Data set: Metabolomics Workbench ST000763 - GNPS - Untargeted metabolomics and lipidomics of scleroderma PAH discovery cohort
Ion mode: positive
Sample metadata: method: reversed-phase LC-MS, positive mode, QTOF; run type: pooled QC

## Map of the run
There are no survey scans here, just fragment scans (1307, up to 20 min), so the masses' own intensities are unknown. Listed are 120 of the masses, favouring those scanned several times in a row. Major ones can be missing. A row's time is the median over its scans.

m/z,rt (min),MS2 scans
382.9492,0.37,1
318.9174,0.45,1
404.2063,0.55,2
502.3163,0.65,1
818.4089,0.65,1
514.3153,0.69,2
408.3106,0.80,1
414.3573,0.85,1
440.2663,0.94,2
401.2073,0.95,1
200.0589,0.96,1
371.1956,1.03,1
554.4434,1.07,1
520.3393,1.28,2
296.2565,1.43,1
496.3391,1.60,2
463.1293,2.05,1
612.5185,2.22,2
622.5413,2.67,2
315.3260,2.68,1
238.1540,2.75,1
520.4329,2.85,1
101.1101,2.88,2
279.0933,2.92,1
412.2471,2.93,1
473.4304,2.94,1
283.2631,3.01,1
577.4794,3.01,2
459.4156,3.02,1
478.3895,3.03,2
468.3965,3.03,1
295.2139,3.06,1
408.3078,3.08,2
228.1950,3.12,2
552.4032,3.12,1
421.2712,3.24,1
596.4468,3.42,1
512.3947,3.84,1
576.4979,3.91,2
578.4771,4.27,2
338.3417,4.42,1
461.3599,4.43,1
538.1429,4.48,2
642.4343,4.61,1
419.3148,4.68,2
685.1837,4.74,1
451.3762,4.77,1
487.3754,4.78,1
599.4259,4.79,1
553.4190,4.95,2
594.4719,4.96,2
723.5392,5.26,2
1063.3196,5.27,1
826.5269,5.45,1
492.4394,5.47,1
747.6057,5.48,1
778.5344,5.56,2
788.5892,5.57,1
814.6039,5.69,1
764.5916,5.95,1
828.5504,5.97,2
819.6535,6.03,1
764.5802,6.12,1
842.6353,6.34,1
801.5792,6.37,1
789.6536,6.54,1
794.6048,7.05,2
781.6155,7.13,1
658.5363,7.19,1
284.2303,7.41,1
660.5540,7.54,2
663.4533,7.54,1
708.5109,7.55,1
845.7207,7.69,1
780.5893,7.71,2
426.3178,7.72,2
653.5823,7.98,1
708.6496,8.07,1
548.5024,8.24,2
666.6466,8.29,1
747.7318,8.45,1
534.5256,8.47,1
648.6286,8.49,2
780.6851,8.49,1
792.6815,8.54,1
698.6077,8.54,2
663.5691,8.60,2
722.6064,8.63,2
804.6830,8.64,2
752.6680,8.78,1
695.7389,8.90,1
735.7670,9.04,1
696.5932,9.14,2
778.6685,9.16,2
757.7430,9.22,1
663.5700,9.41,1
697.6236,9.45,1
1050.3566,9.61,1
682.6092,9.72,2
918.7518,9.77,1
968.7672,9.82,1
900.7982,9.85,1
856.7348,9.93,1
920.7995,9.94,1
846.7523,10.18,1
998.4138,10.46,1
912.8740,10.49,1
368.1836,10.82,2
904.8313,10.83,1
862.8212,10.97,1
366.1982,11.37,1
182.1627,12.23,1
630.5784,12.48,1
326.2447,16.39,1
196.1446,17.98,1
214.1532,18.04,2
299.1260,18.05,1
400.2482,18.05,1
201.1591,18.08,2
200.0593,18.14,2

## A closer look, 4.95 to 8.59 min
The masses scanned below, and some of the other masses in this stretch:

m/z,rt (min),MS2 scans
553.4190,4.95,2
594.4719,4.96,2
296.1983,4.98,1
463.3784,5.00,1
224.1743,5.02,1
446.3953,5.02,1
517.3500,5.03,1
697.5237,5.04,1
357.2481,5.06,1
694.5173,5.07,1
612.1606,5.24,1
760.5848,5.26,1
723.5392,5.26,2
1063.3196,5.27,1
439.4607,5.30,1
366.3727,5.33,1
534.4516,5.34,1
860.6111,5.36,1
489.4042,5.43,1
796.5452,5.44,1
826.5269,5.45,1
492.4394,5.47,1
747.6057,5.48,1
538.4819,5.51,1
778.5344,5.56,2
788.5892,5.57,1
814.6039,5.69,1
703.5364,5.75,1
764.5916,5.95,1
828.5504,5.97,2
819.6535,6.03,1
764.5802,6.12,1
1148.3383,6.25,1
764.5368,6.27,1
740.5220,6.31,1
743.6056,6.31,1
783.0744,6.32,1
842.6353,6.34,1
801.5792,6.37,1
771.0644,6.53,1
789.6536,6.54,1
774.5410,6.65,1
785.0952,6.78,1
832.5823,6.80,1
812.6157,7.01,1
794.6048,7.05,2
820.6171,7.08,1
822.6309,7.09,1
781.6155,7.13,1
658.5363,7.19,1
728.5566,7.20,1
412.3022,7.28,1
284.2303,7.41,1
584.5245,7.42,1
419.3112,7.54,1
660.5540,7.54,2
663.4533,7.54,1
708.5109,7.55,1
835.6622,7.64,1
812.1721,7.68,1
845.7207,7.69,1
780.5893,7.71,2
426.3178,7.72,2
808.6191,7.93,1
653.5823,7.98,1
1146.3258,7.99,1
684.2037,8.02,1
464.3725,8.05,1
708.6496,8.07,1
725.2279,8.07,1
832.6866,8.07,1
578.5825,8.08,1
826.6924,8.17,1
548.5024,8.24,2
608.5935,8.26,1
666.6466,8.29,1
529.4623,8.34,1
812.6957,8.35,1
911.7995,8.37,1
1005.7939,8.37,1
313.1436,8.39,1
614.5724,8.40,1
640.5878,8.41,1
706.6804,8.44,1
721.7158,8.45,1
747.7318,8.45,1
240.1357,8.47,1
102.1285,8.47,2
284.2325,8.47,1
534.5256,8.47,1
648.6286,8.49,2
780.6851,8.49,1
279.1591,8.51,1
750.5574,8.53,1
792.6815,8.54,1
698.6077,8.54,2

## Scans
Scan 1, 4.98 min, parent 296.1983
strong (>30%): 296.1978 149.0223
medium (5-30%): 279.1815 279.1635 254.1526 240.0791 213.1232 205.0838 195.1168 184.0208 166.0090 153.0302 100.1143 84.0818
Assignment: Mass differences fit C3H6 to 254.1526. By mass alone: 84.0818 C5H10N+.

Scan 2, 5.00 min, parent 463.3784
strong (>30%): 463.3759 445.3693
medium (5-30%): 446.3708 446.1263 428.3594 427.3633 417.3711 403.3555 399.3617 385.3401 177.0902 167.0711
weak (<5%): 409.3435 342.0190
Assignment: Likely formula C29H50O4 ([M+H]+, ion C29H51O4+). This scan alone may not settle the call. Estimated probability 0.82.
Possible structures for C29H50O4 [M+H]+ (probability): CC1=C(C)C(=O)C2(CCC(C)(O)CCCC(C)CCCC(C)CCCC(C)C)OC2(C)C1=O: 0.11; Alpha-Tocospiro A, CC(=O)C1(O)C(C)=C(C)C(=O)C12CCC(C)(CCCC(C)CCCC(C)CCCC(C)C)O2: 0.10; CC1=C(CCC(C)(O)CCCC(C)CCCC(C)CCCC(C)C)C(=O)C2(C)OC2(C)C1=O: 0.10; CC(=O)C12OC(C)(CCCC(C)CCCC(C)CCCC(C)C)CCC1(O)C(=O)C(C)=C2C: 0.05; CC1=C2CCC(C)(CCCC(C)CCCC(C)CCCC(C)C)OC23OC3(C)C(C)(O)C1=O: 0.03; other: 0.61
Assigned peaks: m/z 463.3759 C29H51O4+ (precursor); m/z 445.3693 C29H49O3+ (loss of H2O); m/z 417.3711 C28H49O2+ (loss of CH2O2); m/z 403.3555 C27H47O2+ (loss of C2H4O2); m/z 399.3617 C28H47O+ (loss of CH2O2 + H2O); m/z 177.0902 C11H13O2+; m/z 167.0711 C9H11O3+

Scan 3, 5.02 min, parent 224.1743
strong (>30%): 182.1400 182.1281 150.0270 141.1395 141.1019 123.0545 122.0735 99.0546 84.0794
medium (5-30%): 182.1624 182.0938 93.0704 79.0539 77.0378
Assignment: Mass differences fit C3H6 to 182.1281. By mass alone: 141.1395 C8H17N2+, 79.0539 C6H7+.

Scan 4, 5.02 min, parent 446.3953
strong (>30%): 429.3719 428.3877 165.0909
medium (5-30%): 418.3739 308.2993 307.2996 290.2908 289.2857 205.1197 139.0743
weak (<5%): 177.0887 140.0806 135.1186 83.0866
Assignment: Mass differences fit NH3 to 429.3719, H2O to 428.3877. Candidate ion formulas, none certain: C24H52N3O4+, score 0.23.

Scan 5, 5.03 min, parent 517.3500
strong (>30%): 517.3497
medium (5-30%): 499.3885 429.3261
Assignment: Tentative composition C29H50NaO6+. Another ion of the same compound would help confirm this.

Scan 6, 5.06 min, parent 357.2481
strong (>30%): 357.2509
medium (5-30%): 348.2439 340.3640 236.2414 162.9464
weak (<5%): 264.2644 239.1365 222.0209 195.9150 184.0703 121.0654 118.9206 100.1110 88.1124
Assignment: By mass alone: 121.0654 C8H9O+, 88.1124 C5H14N+.

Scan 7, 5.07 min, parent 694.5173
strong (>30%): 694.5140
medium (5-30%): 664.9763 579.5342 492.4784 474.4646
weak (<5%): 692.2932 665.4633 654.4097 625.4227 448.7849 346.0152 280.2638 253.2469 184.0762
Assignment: Candidate ion formulas, none certain: C40H73NO6P+, score 0.32.

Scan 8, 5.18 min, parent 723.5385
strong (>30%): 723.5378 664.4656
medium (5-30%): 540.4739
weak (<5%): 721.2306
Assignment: Tentatively the lipid SM 34:2;O2 (C39H77N2O6P, [M+Na]+). Estimated probability 0.55.
Assigned peaks: m/z 723.5378 C39H77N2NaO6P+ (precursor); m/z 664.4656 C36H68NNaO6P+ (loss of C3H9N); m/z 540.4739 C34H63NNaO2+ (loss of C5H14NO4P)

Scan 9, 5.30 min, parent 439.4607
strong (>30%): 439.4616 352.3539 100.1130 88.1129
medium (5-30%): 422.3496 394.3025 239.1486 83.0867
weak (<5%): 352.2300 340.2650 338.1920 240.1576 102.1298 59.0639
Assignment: Tentative composition C28H59N2O+. This scan alone may not settle the call. Estimated probability 0.75.
Assigned peaks: m/z 439.4616 C28H59N2O+ (precursor); m/z 100.1130 C6H14N+; m/z 88.1129 C5H14N+

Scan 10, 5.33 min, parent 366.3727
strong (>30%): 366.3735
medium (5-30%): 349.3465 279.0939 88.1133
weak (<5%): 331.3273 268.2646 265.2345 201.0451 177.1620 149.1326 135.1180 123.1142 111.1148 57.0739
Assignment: Mass differences fit NH3 to 349.3465. By mass alone: 149.1326 C11H17+, 135.1180 C10H15+.

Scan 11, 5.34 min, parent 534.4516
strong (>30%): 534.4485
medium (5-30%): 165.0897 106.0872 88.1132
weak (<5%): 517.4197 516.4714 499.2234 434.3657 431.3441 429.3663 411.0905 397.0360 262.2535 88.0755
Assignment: By mass alone: 106.0872 C4H12NO2+, 88.1132 C5H14N+, 88.0755 C4H10NO+.

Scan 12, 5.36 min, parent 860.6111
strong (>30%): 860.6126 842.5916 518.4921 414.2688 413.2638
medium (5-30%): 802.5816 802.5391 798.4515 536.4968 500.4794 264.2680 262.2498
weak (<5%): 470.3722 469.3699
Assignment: The ion is C46H86NO13+. Estimated probability 0.99. Likely class: Sphingolipids.
Assigned peaks: m/z 860.6126 C46H86NO13+ (precursor); m/z 802.5816 C44H82O12+•; m/z 518.4921 C34H64NO2+; m/z 469.3699 C31H49O3+; m/z 414.2688 C18H40NO9+; m/z 264.2680 C18H34N+

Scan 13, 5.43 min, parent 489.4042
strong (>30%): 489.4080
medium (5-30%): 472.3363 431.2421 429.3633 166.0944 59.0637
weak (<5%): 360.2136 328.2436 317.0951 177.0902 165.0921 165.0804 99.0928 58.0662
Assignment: By mass alone: 165.0921 C10H13O2+, 99.0928 C5H11N2+, 58.0662 C3H8N+.

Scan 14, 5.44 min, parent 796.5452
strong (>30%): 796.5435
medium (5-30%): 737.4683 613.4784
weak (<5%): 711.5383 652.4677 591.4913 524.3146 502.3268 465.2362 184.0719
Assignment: The ion is C42H80NNaO9P+.

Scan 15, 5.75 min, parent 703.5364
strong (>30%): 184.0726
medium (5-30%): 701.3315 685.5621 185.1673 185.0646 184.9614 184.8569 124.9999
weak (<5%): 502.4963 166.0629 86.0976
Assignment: Tentatively the lipid SM 33:2;O3 (C38H75N2O7P, [M+H]+). Estimated probability 0.59.
Assigned peaks: m/z 184.0726 C5H15NO4P+; m/z 124.9999 C2H6O4P+

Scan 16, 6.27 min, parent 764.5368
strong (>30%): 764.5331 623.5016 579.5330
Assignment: Not annotated.

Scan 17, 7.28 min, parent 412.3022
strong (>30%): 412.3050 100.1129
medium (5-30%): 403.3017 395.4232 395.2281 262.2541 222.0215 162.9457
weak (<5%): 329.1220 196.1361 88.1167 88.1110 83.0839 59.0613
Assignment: By mass alone: 100.1129 C6H14N+, 59.0613 C2H7N2+.

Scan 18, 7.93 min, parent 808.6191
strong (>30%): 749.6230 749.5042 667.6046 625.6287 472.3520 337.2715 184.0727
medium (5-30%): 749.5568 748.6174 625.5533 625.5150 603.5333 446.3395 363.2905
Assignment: Tentative composition C47H87NO7P+. Estimated probability 0.88. Likely class: Glycerophospholipids. This scan alone may not settle the call.
Assigned peaks: m/z 749.6230 C46H86O5P+ (loss of CHNO2); m/z 748.6174 C46H85O5P+•; m/z 667.6046 C45H79O3+ (loss of C2H8NO4P); m/z 625.6287 C44H81O+ (loss of C3H6NO6P); m/z 625.5533 C42H73O3+ (loss of C5H14NO4P); m/z 625.5150 C34H74O7P+ (loss of C13H13N); m/z 603.5333 C39H71O4+; m/z 446.3395 C24H49NO4P+; m/z 363.2905 C23H39O3+; m/z 184.0727 C5H15NO4P+

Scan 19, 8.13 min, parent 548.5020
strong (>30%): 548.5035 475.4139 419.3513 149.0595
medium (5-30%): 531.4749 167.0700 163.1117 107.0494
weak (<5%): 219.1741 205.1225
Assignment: [M+NH4]+ of C35H62O3; probably Irganox 1076, CCCCCCCCCCCCCCCCCCOC(=O)CCc1cc(C(C)(C)C)c(O)c(C(C)(C)C)c1 or a near isomer. Estimated probability 0.87. Likely class: Fatty Acyls.
Possible structures for C35H62O3 [M+NH4]+ (probability): Irganox 1076, CCCCCCCCCCCCCCCCCCOC(=O)CCc1cc(C(C)(C)C)c(O)c(C(C)(C)C)c1: 0.39; octadecyl 3-(2,3-ditert-butyl-4-hydroxyphenyl)propanoate, CCCCCCCCCCCCCCCCCCOC(=O)CCc1ccc(O)c(C(C)(C)C)c1C(C)(C)C: 0.03; other: 0.58
Assigned peaks: m/z 548.5035 C35H66NO3+ (precursor); m/z 531.4749 C35H63O3+ (loss of NH3); m/z 475.4139 C31H55O3+ (loss of C4H11N); m/z 419.3513 C27H47O3+ (loss of C8H19N); m/z 167.0700 C9H11O3+; m/z 163.1117 C11H15O+; m/z 149.0595 C9H9O2+; m/z 107.0494 C7H7O+

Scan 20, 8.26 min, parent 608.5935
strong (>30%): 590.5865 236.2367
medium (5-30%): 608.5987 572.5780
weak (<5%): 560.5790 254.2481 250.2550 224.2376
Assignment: Tentatively the lipid Cer 39:1;O2 (C39H77NO3, [M+H]+). Estimated probability 0.62.
Assigned peaks: m/z 608.5987 C39H78NO3+ (precursor); m/z 590.5865 C39H76NO2+ (loss of H2O); m/z 572.5780 C39H74NO+ (loss of 2 H2O); m/z 254.2481 C16H32NO+; m/z 236.2367 C16H30N+

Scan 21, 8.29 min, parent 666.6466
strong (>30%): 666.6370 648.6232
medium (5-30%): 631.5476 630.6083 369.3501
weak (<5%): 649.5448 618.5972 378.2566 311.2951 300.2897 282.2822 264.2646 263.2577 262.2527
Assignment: Likely inorganic or metal-containing ion. This scan alone may not settle the call. Estimated probability 0.77.

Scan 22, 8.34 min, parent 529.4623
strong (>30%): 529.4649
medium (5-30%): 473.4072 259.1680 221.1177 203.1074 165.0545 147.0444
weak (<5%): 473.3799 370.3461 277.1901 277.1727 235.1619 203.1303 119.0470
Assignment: [M+H]+ of C35H60O3; a weak lead is CCCCCCCCCCCCCCCCCCOC(=O)C=Cc1cc(C(C)(C)C)c(O)c(C(C)(C)C)c1 or something close to it. Estimated probability 0.67.
Assigned peaks: m/z 529.4649 C35H61O3+ (precursor); m/z 259.1680 C17H23O2+; m/z 221.1177 C13H17O3+; m/z 203.1074 C13H15O2+; m/z 165.0545 C9H9O3+; m/z 147.0444 C9H7O2+

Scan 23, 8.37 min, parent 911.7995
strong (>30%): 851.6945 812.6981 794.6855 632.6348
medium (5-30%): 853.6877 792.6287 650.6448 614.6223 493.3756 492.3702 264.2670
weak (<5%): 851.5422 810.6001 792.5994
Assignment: Tentatively the lipid HexCer 48:2;O2 (C54H103NO8, [M+NH4]+). Estimated probability 0.55.
Assigned peaks: m/z 812.6981 C48H94NO8+ (loss of C6H13N); m/z 794.6855 C48H92NO7+ (loss of C6H15NO); m/z 650.6448 C42H84NO3+; m/z 632.6348 C42H82NO2+; m/z 614.6223 C42H80NO+; m/z 493.3756 C26H53O8+; m/z 492.3702 C29H50NO5+

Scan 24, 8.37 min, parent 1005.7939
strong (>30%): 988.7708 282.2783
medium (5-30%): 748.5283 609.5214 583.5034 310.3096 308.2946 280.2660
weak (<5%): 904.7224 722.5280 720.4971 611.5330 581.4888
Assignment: Tentative composition C55H109N2O13+. Another ion of the same compound would help confirm this. Estimated probability 0.59.
Assigned peaks: m/z 988.7708 C55H106NO13+ (loss of NH3); m/z 904.7224 C54H98NO9+; m/z 611.5330 C36H71N2O5+; m/z 609.5214 C36H69N2O5+; m/z 583.5034 C34H67N2O5+; m/z 310.3096 C20H40NO+; m/z 308.2946 C20H38NO+; m/z 282.2783 C18H36NO+

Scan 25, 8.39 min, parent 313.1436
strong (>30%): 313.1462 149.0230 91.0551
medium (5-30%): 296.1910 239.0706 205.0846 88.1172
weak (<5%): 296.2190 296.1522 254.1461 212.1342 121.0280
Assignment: [M+H]+ of C19H20O4; probably Benzyl butyl phthalate, CCCCOC(=O)c1ccccc1C(=O)OCc1ccccc1 or a near isomer. Estimated probability 0.81. Likely class: Benzene and substituted derivatives.
Possible structures for C19H20O4 [M+H]+ (probability): Benzyl butyl phthalate, CCCCOC(=O)c1ccccc1C(=O)OCc1ccccc1: 0.45; other: 0.55
Assigned peaks: m/z 313.1462 C19H21O4+ (precursor); m/z 239.0706 C15H11O3+ (loss of C4H10O); m/z 149.0230 C8H5O3+ (loss of C11H16O); m/z 91.0551 C7H7+

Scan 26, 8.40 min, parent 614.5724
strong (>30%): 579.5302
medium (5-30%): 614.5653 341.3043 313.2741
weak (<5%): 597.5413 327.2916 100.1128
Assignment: The ion is C37H76NO5+. This scan alone may not settle the call.

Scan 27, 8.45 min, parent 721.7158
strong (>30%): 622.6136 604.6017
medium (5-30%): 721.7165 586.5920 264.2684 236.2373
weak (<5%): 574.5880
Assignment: Candidate ion formulas, none certain: C46H93N2O3+, score 0.43.

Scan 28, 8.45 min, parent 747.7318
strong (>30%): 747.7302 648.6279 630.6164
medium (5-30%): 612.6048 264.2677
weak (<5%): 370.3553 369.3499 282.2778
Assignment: Tentatively the lipid Cer 48:3;O2 (C48H91NO3, [M+NH4]+). Estimated probability 0.64.
Assigned peaks: m/z 747.7302 C48H95N2O3+ (precursor); m/z 648.6279 C42H82NO3+ (loss of C6H13N); m/z 630.6164 C42H80NO2+ (loss of C6H15NO); m/z 264.2677 C18H34N+

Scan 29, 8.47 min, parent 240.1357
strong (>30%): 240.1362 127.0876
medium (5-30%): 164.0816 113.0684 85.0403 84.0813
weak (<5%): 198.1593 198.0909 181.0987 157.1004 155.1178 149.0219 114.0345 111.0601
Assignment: Tentative composition C11H18N3O3+. Estimated probability 0.59.
Assigned peaks: m/z 240.1362 C11H18N3O3+ (precursor); m/z 164.0816 C8H10N3O+ (loss of C3H8O2); m/z 155.1178 C8H15N2O+ (loss of C3H3NO2); m/z 127.0876 C6H11N2O+ (loss of C5H7NO2); m/z 85.0403 C3H5N2O+ (loss of C8H13NO2); m/z 84.0813 C5H10N+ (loss of C6H8N2O3)

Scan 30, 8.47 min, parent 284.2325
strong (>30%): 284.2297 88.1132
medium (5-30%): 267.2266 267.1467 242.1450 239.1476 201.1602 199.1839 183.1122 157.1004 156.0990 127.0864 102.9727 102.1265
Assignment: By mass alone: 88.1132 C5H14N+. Candidate ion formulas, none certain: C15H30N3O2+, score 0.09.

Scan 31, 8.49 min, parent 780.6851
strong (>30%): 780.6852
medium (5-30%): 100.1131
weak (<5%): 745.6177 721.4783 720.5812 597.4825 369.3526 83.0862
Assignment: By mass alone: 100.1131 C6H14N+, 83.0862 C6H11+.

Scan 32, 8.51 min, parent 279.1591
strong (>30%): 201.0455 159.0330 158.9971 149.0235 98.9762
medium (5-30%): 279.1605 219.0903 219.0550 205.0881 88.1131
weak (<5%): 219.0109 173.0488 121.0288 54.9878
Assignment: Likely calcium adduct ion: CaC10H27N2O4+. Estimated probability 0.73.

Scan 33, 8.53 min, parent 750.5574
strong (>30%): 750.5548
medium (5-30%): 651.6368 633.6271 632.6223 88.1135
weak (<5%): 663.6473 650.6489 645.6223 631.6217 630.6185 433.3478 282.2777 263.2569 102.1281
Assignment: By mass alone: 102.1281 C6H16N+.

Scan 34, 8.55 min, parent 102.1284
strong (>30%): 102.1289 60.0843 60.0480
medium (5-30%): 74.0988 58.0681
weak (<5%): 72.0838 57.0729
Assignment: Tentative composition C6H16N+.

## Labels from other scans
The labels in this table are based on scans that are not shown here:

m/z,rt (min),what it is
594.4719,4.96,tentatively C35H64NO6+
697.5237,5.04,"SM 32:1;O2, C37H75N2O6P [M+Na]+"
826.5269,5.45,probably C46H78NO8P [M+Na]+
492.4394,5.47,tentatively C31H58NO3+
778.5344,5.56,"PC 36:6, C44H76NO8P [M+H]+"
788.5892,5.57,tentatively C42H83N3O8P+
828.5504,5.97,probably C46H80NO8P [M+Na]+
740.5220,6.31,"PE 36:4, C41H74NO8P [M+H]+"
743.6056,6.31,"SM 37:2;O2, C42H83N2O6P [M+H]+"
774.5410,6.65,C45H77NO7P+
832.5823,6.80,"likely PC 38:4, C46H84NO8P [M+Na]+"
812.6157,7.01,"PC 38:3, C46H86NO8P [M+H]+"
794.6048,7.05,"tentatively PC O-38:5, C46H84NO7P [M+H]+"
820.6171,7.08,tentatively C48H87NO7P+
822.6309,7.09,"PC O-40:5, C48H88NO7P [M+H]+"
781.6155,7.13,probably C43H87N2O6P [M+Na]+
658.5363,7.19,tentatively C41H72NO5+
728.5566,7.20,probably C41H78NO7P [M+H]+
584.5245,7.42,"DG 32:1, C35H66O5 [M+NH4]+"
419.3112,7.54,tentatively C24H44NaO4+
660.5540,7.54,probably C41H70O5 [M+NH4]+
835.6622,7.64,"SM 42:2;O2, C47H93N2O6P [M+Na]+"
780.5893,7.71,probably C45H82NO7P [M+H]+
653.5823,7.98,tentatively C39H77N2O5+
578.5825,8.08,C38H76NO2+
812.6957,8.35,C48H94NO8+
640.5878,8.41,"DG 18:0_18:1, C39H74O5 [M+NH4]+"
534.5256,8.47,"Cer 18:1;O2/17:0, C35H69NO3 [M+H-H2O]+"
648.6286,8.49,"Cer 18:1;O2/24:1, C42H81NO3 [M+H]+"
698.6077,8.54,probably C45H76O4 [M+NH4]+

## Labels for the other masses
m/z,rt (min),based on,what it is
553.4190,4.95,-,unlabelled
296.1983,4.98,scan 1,unlabelled
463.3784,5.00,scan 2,probably C29H50O4 [M+H]+
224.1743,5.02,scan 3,unlabelled
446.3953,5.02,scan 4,unlabelled
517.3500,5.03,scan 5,tentatively C29H50NaO6+
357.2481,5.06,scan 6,unlabelled
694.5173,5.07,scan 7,unlabelled
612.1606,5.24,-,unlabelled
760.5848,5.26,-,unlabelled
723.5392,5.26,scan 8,"tentatively SM 34:2;O2, C39H77N2O6P [M+Na]+"
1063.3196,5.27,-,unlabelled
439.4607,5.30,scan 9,tentatively C28H59N2O+
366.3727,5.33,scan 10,unlabelled
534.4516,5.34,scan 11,unlabelled
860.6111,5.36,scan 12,C46H86NO13+
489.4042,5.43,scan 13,unlabelled
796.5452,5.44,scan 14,probably C42H80NNaO9P+
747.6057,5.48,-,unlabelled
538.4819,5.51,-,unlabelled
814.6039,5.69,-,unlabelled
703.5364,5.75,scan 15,"tentatively SM 33:2;O3, C38H75N2O7P [M+H]+"
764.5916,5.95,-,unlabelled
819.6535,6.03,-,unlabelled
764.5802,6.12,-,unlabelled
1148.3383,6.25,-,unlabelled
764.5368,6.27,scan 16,unlabelled
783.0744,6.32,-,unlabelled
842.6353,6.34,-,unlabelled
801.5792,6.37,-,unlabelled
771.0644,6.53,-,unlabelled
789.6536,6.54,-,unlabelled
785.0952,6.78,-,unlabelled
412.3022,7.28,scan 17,unlabelled
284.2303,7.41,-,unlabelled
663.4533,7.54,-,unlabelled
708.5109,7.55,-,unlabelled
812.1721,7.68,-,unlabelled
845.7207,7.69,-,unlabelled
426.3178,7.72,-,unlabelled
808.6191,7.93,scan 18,tentatively C47H87NO7P+
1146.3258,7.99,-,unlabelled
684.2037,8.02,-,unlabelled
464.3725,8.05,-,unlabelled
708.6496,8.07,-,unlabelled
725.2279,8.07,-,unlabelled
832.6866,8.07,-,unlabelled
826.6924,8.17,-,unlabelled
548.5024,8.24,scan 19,"likely Irganox 1076 or an isomer, C35H62O3 [M+NH4]+, usually a lab contaminant"
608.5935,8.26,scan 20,"tentatively Cer 39:1;O2, C39H77NO3 [M+H]+"
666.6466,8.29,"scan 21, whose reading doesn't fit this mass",unlabelled
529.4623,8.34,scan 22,"tentatively CCCCCCCCCCCCCCCCCCOC(=O)C=Cc1cc(C(C)(C)C)c(O)c(C(C)(C)C)c1 or an isomer, C35H60O3 [M+H]+, usually a lab contaminant"
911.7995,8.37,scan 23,"tentatively HexCer 48:2;O2, C54H103NO8 [M+NH4]+"
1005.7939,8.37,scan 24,tentatively C55H109N2O13+
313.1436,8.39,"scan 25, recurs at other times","likely Benzyl butyl phthalate or an isomer, C19H20O4 [M+H]+, usually a lab contaminant (perhaps background, or a peak's tail)"
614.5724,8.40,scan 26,probably C37H76NO5+
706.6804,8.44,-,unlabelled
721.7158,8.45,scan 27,unlabelled
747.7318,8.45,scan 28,"tentatively Cer 48:3;O2, C48H91NO3 [M+NH4]+"
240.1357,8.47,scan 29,tentatively C11H18N3O3+
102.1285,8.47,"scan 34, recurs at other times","tentatively C6H16N+ (perhaps background, or a peak's tail)"
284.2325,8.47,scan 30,unlabelled
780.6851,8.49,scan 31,unlabelled
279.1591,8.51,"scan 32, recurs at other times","probably a calcium adduct ion (perhaps background, or a peak's tail)"
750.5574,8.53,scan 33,unlabelled
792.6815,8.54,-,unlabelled